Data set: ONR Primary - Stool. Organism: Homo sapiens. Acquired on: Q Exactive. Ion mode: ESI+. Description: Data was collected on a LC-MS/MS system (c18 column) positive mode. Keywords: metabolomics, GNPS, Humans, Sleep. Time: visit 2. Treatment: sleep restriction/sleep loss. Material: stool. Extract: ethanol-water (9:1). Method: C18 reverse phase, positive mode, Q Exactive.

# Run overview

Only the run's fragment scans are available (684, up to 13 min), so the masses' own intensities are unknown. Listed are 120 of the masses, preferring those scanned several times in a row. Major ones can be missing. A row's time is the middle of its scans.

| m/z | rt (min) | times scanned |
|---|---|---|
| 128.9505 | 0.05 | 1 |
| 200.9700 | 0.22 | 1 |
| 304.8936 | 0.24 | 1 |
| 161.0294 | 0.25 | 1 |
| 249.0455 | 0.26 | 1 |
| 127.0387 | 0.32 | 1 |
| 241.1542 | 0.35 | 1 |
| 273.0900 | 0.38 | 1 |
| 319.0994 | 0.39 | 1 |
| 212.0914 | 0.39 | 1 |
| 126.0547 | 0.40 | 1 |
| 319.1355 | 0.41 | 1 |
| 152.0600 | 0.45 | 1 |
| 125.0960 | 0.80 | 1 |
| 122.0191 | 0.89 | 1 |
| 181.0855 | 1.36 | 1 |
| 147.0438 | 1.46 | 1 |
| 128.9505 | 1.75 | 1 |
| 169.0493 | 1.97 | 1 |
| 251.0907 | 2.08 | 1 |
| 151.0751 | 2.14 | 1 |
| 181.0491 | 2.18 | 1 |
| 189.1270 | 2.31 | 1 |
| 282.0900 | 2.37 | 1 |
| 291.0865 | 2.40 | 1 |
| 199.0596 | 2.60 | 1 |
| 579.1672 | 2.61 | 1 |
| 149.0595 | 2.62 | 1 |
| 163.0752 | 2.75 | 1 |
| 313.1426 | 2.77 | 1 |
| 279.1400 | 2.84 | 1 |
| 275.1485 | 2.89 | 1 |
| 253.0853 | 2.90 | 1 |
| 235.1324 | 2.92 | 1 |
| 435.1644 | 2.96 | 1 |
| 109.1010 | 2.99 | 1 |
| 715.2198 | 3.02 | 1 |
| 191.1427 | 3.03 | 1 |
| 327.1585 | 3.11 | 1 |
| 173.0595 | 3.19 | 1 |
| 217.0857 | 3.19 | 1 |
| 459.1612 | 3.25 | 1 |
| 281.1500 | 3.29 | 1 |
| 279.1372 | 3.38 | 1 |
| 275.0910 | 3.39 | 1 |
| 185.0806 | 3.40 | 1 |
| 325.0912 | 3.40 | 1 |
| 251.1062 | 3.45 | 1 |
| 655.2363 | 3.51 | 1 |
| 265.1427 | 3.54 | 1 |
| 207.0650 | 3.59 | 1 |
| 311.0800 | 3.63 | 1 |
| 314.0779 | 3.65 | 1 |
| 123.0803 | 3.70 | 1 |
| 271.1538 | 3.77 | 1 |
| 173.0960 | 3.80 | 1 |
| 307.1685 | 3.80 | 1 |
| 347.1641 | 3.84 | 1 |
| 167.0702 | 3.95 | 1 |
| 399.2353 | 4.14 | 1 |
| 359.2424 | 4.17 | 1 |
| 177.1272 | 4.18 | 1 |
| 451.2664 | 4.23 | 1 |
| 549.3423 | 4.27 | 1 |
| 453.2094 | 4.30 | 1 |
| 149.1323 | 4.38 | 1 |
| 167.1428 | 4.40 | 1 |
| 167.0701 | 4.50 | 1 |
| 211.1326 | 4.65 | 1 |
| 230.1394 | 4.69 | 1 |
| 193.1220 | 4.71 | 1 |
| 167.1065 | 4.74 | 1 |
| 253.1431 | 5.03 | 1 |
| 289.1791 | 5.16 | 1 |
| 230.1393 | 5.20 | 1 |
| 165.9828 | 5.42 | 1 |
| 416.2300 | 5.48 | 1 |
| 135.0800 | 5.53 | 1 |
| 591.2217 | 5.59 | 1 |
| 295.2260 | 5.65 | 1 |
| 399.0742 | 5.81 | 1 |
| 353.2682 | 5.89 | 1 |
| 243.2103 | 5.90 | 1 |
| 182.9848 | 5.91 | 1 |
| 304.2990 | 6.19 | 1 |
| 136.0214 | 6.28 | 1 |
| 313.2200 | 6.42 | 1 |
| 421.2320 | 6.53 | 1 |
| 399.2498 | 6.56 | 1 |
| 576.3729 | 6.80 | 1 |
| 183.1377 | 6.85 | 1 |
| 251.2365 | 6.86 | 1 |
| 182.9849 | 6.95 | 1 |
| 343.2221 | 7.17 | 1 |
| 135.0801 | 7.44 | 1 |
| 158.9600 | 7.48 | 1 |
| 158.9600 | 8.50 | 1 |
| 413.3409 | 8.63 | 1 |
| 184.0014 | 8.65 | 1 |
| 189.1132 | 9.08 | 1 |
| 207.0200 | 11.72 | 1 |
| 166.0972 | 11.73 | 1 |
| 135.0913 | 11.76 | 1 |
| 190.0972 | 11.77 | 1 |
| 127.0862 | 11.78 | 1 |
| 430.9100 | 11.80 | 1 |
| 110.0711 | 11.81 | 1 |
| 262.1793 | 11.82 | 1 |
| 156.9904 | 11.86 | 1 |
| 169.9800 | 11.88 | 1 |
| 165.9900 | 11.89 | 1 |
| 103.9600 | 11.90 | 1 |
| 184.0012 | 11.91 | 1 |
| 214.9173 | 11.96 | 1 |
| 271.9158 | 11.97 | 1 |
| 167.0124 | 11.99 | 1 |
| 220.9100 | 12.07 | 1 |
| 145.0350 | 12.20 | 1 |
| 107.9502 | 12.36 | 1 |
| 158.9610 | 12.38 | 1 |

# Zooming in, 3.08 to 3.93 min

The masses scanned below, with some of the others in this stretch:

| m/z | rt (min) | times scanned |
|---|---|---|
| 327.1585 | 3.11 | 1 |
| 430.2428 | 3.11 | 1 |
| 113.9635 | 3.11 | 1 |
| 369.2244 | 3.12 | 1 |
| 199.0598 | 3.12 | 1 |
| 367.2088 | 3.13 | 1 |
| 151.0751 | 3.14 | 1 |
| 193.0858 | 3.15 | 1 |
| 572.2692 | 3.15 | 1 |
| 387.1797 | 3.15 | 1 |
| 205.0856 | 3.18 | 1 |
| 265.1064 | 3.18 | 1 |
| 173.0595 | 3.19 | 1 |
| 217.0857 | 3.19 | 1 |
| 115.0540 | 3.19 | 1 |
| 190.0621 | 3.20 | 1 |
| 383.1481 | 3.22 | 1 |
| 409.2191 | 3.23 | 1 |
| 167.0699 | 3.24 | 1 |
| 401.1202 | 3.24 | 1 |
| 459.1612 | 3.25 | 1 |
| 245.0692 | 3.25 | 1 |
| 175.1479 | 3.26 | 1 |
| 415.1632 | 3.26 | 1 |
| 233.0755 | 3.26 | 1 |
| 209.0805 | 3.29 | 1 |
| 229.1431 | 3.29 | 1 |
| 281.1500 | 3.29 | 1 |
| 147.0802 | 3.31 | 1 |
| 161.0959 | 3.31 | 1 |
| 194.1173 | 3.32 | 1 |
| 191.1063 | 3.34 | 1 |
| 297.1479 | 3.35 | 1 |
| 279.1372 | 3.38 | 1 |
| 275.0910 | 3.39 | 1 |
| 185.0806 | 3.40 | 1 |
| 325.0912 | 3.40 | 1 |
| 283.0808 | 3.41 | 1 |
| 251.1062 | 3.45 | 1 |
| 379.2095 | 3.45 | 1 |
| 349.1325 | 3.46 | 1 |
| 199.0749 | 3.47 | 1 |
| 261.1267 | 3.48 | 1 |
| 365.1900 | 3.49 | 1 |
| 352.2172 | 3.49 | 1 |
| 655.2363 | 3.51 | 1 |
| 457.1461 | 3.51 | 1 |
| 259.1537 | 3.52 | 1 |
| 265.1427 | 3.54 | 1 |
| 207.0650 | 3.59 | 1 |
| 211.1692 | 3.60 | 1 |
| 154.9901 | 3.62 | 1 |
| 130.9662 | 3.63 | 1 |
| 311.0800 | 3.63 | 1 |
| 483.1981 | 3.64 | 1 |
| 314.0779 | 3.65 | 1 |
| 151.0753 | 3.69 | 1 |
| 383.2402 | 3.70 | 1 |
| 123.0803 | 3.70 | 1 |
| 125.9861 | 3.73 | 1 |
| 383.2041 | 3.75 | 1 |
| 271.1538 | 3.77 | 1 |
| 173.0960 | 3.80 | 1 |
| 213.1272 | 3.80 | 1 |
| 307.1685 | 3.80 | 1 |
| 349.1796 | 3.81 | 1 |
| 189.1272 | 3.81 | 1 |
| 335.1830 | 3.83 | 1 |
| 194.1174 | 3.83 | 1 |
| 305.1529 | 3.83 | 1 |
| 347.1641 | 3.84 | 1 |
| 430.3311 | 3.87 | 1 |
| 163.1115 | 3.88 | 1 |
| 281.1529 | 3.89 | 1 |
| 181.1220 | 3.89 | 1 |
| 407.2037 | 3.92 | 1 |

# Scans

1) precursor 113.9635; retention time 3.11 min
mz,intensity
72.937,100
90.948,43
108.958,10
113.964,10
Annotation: Reads as iron adduct ion (FeC2H4NO+).

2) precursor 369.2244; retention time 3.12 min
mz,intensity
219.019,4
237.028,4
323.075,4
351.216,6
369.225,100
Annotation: Ion formula C18H34NaO6+; adduct and structure open. This scan alone may not settle the call.

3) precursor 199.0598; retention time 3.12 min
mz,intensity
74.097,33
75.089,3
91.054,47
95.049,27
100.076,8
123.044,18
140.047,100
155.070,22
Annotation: Tentatively Syringic acid, COc1cc(C(=O)O)cc(OC)c1O (C9H10O5, [M+H]+). Likely class: Benzene and substituted derivatives.
Candidates for C9H10O5 [M+H]+, with the chance of each: 0.57 Syringic acid, COc1cc(C(=O)O)cc(OC)c1O; 0.05 3-Hydroxy-4,5-dimethoxybenzoic acid, COc1cc(C(=O)O)cc(O)c1OC; 0.38 none of these
Annotated peaks: 91.054 C7H7+ loss of C2H4O5; 95.049 C6H7O+ loss of C3H4O4; 123.044 C7H7O2+ loss of C2H4O3; 140.047 C7H8O3+•; 155.070 C8H11O3+ loss of CO2

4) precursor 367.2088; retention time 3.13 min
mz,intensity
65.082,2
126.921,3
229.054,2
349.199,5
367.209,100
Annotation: Best ion formula, uncertain: C18H32NaO6+.

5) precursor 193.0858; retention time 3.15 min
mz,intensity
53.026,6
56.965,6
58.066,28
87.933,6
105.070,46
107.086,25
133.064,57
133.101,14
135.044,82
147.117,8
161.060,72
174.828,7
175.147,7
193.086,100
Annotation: [M+H-H2O]+ of C11H14O4; a weak lead is Sinapyl alcohol, COc1cc(C=CCO)cc(OC)c1O or something close to it.
Candidates for C11H14O4 [M+H-H2O]+, with the chance of each: 0.17 Sinapyl alcohol, COc1cc(C=CCO)cc(OC)c1O; 0.83 none of these
Annotated peaks: 105.070 C8H9+ loss of C3H4O3; 107.086 C8H11+ loss of C3H2O3; 133.064 C9H9O+ loss of C2H4O2; 135.044 C8H7O2+ loss of C3H6O; 161.060 C10H9O2+ loss of CH4O; 193.086 precursor

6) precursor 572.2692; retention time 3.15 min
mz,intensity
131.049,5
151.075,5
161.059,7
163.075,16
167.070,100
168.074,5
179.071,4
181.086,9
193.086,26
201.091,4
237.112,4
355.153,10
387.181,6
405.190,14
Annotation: [M+NH4]+ of C27H38O12; a weak lead is Ssioriside, COc1cc(CC(CO)C(COC2OCC(O)C(O)C2O)Cc2cc(OC)c(O)c(OC)c2)cc(OC)c1O or something close to it. Likely class: Lignan glycosides.
Annotated peaks: 131.049 C9H7O+; 151.075 C9H11O2+; 161.059 C10H9O2+; 163.075 C10H11O2+; 167.070 C9H11O3+; 179.071 C10H11O3+; 181.086 C10H13O3+; 193.086 C11H13O3+; 405.190 C22H29O7+ loss of C5H13NO5

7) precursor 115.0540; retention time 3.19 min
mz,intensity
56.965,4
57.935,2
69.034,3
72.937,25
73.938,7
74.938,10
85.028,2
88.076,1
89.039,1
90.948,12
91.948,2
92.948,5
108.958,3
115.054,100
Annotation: Best ion formula, uncertain: C9H7+. This ion alone may not settle the call.

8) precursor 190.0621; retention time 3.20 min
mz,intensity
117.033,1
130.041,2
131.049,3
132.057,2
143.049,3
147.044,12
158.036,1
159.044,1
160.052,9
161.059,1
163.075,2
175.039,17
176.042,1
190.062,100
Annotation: Reads as calcium adduct ion (CaC5H14N2O3+).

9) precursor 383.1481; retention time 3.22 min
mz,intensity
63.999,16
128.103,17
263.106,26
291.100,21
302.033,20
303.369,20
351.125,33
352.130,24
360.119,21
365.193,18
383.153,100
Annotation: Ion formula C22H23O6+; adduct and structure open. This scan alone may not settle the call.

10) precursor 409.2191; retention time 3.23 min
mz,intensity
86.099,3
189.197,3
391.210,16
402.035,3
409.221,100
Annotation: Best ion formula, uncertain: C20H34NaO7+.
Candidates for C20H34O7 [M+Na]+, with the chance of each: 0.14 Rhodojaponin VI, CC1(O)CC23CC(O)C4(O)C(C(O)C(O)C4(C)C)C(C)(O)C2CCC1C3O; 0.06 Kalmitoxin I, CC1(O)CC23C(O)C1CCC2C(C)(O)C1CC(O)C(C)(C)C1(O)C(O)C3O; 0.04 CC1(O)CC2(O)CC(O)C3(O)C(C(O)C(O)C3(C)C)C(C)(O)C3CCC1C32; 0.76 none of these
Annotated peaks: 391.210 C20H32NaO6+ loss of H2O; 409.221 precursor

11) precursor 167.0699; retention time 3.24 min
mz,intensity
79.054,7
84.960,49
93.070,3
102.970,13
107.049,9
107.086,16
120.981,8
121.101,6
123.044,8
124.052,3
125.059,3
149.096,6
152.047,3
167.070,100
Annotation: Ion formula C9H11O3+; adduct and structure open.

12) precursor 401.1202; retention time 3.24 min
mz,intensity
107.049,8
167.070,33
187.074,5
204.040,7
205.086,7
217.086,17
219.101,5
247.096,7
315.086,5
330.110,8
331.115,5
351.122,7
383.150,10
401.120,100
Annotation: Reads as metal adduct ion.

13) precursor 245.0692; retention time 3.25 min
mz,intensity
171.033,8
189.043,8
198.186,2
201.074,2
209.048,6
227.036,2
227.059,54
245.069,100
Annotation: Reads as metal adduct ion.

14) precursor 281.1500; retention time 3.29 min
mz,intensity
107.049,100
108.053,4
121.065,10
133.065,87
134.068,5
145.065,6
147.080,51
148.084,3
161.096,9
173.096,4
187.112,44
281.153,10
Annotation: Fragments with one fitting formula: 121.065 C8H9O+, 107.049 C7H7O+. Tentative formulas, best first: C14H21N2O4+ 0.39. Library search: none.

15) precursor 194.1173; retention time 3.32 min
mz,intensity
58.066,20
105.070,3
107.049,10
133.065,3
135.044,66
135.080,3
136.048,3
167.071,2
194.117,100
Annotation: Ion C11H16NO2+, likely [M]+ of C11H16NO2; structure open.
Candidates for C11H16NO2 [M]+, with the chance of each: 0.53 (4-carboxyphenyl)methyl-trimethylazanium, C[N+](C)(C)Cc1ccc(C(=O)O)cc1; 0.06 (3-carboxyphenyl)methyl-trimethylazanium, C[N+](C)(C)Cc1cccc(C(=O)O)c1; 0.41 none of these
Annotated peaks: 58.066 C3H8N+ loss of C8H8O2; 105.070 C8H9+ loss of C3H7NO2; 107.049 C7H7O+ loss of C4H9NO; 135.044 C8H7O2+ loss of C3H9N; 135.080 C9H11O+ loss of C2H5NO; 194.117 precursor

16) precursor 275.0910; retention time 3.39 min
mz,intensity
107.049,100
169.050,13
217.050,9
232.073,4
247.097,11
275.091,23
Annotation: Likely phloretin, O=C(CCc1ccc(O)cc1)c1c(O)cc(O)cc1O (C15H14O5, [M+H]+).
Candidates for C15H14O5 [M+H]+, with the chance of each: 0.74 phloretin, O=C(CCc1ccc(O)cc1)c1c(O)cc(O)cc1O; 0.26 none of these
Annotated peaks: 107.049 C7H7O+ hydroxybenzyl; 169.050 C8H9O4+ (piece *CC(=O)c1c(O)cc(O)cc1O); 217.050 C12H9O4+ loss of C3H6O; 247.097 C14H15O4+ loss of CO; 275.091 precursor

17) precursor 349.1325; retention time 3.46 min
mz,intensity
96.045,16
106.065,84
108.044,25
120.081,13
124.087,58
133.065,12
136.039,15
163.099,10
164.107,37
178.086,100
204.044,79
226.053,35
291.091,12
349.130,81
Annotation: Tentative formulas, best first: C16H21N4O3S+ 0.73. If right, neutral C16H20N4O3S, [M+H]+. If C16H21N4O3S+: assigned product ions: 291.091 C13H15N4O2S+, 226.053 C10H12NO3S+, 178.086 C10H12NO2+, 164.107 C10H14NO+, 136.039 C7H6NO2+, 133.065 C9H9O+, 124.087 C6H10N3+, 120.081 C8H10N+, 108.044 C6H6NO+, 106.065 C7H8N+, 96.045 C5H6NO+. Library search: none.

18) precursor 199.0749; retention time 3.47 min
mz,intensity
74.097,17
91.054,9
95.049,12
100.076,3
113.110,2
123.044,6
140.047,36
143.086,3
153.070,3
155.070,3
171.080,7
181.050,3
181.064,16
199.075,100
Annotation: Best ion formula, uncertain: C13H11O2+. The call may need more than this one scan.

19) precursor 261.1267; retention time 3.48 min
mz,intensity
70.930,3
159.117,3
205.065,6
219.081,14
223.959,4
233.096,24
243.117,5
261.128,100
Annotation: Ion formula C19H17O+; adduct and structure open.
Annotated peaks: 205.065 C15H9O+ loss of C4H8; 219.081 C16H11O+ loss of C3H6; 233.096 C17H13O+ loss of C2H4; 243.117 C19H15+ loss of H2O; 261.128 precursor

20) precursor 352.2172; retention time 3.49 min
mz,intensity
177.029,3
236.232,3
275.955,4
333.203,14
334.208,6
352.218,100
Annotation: Best ion formula, uncertain: C18H32NaO5+. What was isolated is the M+1 isotope of that ion.

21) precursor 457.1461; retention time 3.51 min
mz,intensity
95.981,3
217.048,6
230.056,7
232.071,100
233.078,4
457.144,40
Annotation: Ion C22H26NaO9+, likely [M+Na]+ of C22H26O9; structure open.
Candidates for C22H26O9 [M+Na]+, with the chance of each: 0.12 COc1cc(C(=O)C(CO)Oc2c(OC)cc(C=CCO)cc2OC)cc(OC)c1O (in silico); 0.05 COc1cc(C(O)C(CO)Oc2c(OC)cc(C=CCO)cc2OC)cc2c1OCO2 (in silico); 0.83 none of these
Annotated peaks: 217.048 C10H10NaO4+; 232.071 C11H13NaO4+•; 457.144 precursor

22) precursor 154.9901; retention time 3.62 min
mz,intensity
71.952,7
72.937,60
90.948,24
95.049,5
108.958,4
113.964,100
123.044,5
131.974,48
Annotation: Reads as inorganic or metal-containing ion.

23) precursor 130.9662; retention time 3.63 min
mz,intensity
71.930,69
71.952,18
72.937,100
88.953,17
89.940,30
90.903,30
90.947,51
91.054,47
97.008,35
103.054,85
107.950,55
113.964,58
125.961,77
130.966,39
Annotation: Reads as inorganic or metal-containing ion.

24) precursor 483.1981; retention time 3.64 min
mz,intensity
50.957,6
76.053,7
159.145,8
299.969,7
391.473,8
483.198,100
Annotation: Ion formula C25H32NaO8+; adduct and structure open. This ion alone may not settle the call.

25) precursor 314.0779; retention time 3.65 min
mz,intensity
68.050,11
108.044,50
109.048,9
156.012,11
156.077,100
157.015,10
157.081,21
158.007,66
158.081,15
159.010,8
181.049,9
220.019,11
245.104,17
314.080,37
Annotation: Fragments with one fitting formula: 158.081 C7H12NO3+, 156.077 C6H10N3O2+, 108.044 C6H6NO+, 68.050 C4H6N+. No confident formula. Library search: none.

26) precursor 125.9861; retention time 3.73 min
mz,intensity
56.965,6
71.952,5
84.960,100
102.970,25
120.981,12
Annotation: Reads as calcium adduct ion (CaC3H4NO2+).

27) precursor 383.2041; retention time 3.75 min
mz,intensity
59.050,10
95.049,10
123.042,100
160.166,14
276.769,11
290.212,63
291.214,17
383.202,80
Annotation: Best ion formula, uncertain: C18H32NaO7+. This scan alone may not settle the call.
Candidates for C18H32O7 [M+Na]+, with the chance of each: 0.33 Tributyl citrate, CCCCOC(=O)CC(O)(CC(=O)OCCCC)C(=O)OCCCC; 0.67 none of these
Annotated peaks: 59.050 C3H7O+; 95.049 C6H7O+; 123.042 C5H8NaO2+; 383.202 precursor

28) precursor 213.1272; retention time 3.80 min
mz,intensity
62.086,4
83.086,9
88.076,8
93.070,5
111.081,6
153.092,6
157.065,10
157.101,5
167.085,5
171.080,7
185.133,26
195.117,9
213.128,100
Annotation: Ion formula C15H17O+; adduct and structure open.
Annotated peaks: 83.086 C6H11+ loss of C9H6O; 93.070 C7H9+ loss of C8H8O; 111.081 C7H11O+ loss of C8H6; 157.065 C11H9O+ loss of C4H8; 157.101 C12H13+ loss of C3H4O; 167.085 C13H11+ loss of C2H6O; 171.080 C12H11O+ loss of C3H6; 185.133 C14H17+ loss of CO; 195.117 C15H15+ loss of H2O; 213.128 precursor

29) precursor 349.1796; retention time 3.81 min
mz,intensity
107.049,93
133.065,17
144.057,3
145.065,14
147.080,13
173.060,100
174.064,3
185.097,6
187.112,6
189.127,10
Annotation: Best ion formula, uncertain: C23H25O3+.
Annotated peaks: 107.049 C7H7O+; 133.065 C9H9O+; 145.065 C10H9O+; 147.080 C10H11O+; 173.060 C11H9O2+ loss of C12H16O; 185.097 C13H13O+ loss of C10H12O2; 187.112 C13H15O+ loss of C10H10O2; 189.127 C13H17O+ loss of C10H8O2

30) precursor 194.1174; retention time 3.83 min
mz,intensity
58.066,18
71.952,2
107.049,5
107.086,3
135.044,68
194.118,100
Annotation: Ion C11H16NO2+, likely [M]+ of C11H16NO2; structure open.
Candidates for C11H16NO2 [M]+, with the chance of each: 0.53 (4-carboxyphenyl)methyl-trimethylazanium, C[N+](C)(C)Cc1ccc(C(=O)O)cc1; 0.06 (3-carboxyphenyl)methyl-trimethylazanium, C[N+](C)(C)Cc1cccc(C(=O)O)c1; 0.41 none of these
Annotated peaks: 58.066 C3H8N+ loss of C8H8O2; 107.049 C7H7O+ loss of C4H9NO; 107.086 C8H11+ loss of C3H5NO2; 135.044 C8H7O2+ loss of C3H9N; 194.118 precursor

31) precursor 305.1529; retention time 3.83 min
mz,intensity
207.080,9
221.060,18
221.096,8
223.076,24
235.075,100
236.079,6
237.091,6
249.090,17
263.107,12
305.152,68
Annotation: Ion formula C21H21O2+; adduct and structure open.
Annotated peaks: 207.080 C15H11O+ loss of C6H10O; 221.060 C15H9O2+ loss of C6H12; 221.096 C16H13O+ loss of C5H8O; 223.076 C15H11O2+ loss of C6H10; 235.075 C16H11O2+ loss of C5H10; 237.091 C16H13O2+ loss of C5H8; 249.090 C17H13O2+ loss of C4H8; 263.107 C18H15O2+ loss of C3H6; 305.152 precursor

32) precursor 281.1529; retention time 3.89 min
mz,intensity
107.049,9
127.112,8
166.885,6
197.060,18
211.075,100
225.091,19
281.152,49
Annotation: Ion C19H21O2+, likely [M+H]+ of C19H20O2; structure open. This scan alone may not settle the call.
Annotated peaks: 107.049 C7H7O+ loss of C12H14O; 127.112 C8H15O+ loss of C11H6O; 197.060 C13H9O2+ loss of C6H12; 211.075 C14H11O2+ loss of C5H10; 225.091 C15H13O2+ loss of C4H8; 281.152 precursor

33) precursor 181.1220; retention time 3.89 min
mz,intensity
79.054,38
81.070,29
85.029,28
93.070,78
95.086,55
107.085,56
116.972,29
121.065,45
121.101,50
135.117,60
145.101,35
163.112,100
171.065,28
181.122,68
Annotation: Likely Dihydroactinidiolide, CC1(C)CCCC2(C)OC(=O)C=C12 (C11H16O2, [M+H]+). Likely class: Benzofurans.
Candidates for C11H16O2 [M+H]+, with the chance of each: 0.79 Dihydroactinidiolide, CC1(C)CCCC2(C)OC(=O)C=C12; 0.21 none of these
Annotated peaks: 79.054 C6H7+ loss of C5H10O2; 81.070 C6H9+ loss of C5H8O2; 85.029 C4H5O2+ loss of C7H12; 93.070 C7H9+ loss of C4H8O2; 95.086 C7H11+ loss of C4H6O2; 107.085 C8H11+ loss of C3H6O2; 121.065 C8H9O+ loss of C3H8O; 121.101 C9H13+ loss of C2H4O2; 135.117 C10H15+ loss of CH2O2; 145.101 C11H13+ loss of 2 H2O; 163.112 C11H15O+ loss of H2O; 181.122 precursor

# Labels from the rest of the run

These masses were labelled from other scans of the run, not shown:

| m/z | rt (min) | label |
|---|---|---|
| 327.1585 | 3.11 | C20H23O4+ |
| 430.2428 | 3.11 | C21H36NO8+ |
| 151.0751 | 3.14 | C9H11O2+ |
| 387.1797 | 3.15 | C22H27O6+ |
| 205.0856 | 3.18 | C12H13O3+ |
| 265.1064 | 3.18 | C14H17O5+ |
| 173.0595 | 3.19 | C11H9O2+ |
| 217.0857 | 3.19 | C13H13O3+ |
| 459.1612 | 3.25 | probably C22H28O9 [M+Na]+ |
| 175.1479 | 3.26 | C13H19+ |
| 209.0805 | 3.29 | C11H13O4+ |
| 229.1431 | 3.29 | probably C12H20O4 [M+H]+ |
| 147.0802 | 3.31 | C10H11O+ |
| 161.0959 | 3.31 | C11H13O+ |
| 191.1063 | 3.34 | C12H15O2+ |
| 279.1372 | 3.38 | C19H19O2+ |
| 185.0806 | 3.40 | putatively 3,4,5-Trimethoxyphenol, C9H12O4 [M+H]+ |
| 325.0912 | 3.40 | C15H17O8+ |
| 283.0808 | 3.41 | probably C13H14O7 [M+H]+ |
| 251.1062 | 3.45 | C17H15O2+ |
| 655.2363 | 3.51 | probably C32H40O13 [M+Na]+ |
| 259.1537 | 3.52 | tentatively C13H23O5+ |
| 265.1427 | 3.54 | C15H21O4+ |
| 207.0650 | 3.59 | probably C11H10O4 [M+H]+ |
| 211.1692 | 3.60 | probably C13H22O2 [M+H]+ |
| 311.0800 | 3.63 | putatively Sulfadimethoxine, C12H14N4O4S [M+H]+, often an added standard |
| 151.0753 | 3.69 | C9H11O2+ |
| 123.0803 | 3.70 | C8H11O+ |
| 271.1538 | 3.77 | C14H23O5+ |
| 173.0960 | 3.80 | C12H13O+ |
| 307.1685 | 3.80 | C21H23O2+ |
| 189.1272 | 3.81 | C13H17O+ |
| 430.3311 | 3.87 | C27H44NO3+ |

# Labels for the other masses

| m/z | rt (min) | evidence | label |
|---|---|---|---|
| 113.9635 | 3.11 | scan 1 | probably an iron adduct ion |
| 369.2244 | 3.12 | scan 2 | probably C18H34NaO6+ |
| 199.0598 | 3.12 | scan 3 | tentatively Syringic acid, C9H10O5 [M+H]+ |
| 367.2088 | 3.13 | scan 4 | tentatively C18H32NaO6+ |
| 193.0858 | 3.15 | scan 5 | tentatively Sinapyl alcohol or an isomer, C11H14O4 [M+H-H2O]+ |
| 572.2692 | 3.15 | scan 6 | tentatively Ssioriside or an isomer, C27H38O12 [M+NH4]+ |
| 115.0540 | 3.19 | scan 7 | tentatively C9H7+ |
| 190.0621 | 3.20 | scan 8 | probably a calcium adduct ion |
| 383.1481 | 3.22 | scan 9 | probably C22H23O6+ |
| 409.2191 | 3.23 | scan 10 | tentatively C20H34NaO7+ |
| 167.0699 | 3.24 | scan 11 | probably C9H11O3+ |
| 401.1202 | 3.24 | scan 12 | probably a metal adduct ion |
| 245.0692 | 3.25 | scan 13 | probably a metal adduct ion |
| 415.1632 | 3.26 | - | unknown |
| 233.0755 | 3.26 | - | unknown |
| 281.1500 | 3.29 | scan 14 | unknown |
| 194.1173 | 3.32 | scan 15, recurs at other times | probably C11H16NO2 [M]+ (perhaps background, or a peak's tail) |
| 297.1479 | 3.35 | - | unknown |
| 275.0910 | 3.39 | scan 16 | likely phloretin, C15H14O5 [M+H]+ |
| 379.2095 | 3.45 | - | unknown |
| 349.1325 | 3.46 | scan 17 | unknown |
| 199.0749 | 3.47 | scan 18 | tentatively C13H11O2+ |
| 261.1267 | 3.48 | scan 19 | C19H17O+ |
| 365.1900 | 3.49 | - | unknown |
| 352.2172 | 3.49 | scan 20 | perhaps an isotope peak of C18H32NaO5+ |
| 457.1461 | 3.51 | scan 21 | probably C22H26O9 [M+Na]+ |
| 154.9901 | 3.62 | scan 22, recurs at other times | probably an inorganic or metal-containing ion (perhaps background, or a peak's tail) |
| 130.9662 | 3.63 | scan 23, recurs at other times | probably an inorganic or metal-containing ion (perhaps background, or a peak's tail) |
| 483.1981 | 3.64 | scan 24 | probably C25H32NaO8+ |
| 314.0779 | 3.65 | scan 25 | unknown |
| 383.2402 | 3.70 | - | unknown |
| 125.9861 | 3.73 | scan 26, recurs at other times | probably a calcium adduct ion (perhaps background, or a peak's tail) |
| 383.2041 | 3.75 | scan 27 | tentatively C18H32NaO7+ |
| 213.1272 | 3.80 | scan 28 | C15H17O+ |
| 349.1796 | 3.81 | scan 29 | tentatively C23H25O3+ |
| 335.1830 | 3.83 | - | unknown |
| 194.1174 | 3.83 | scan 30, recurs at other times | probably C11H16NO2 [M]+ (perhaps background, or a peak's tail) |
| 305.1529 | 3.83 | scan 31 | C21H21O2+ |
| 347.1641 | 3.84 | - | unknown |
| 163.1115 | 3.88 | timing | probably [M+H-H2O]+ of the molecule that gives 181.1220 (likely Dihydroactinidiolide) |
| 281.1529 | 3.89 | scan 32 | probably C19H20O2 [M+H]+ |
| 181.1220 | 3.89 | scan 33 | likely Dihydroactinidiolide, C11H16O2 [M+H]+ |
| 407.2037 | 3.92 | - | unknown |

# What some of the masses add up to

- At 3.89 min, 2 masses probably come from one molecule, likely Dihydroactinidiolide (C11H16O2): 181.1220 [M+H]+ and 163.1115 [M+H-H2O]+.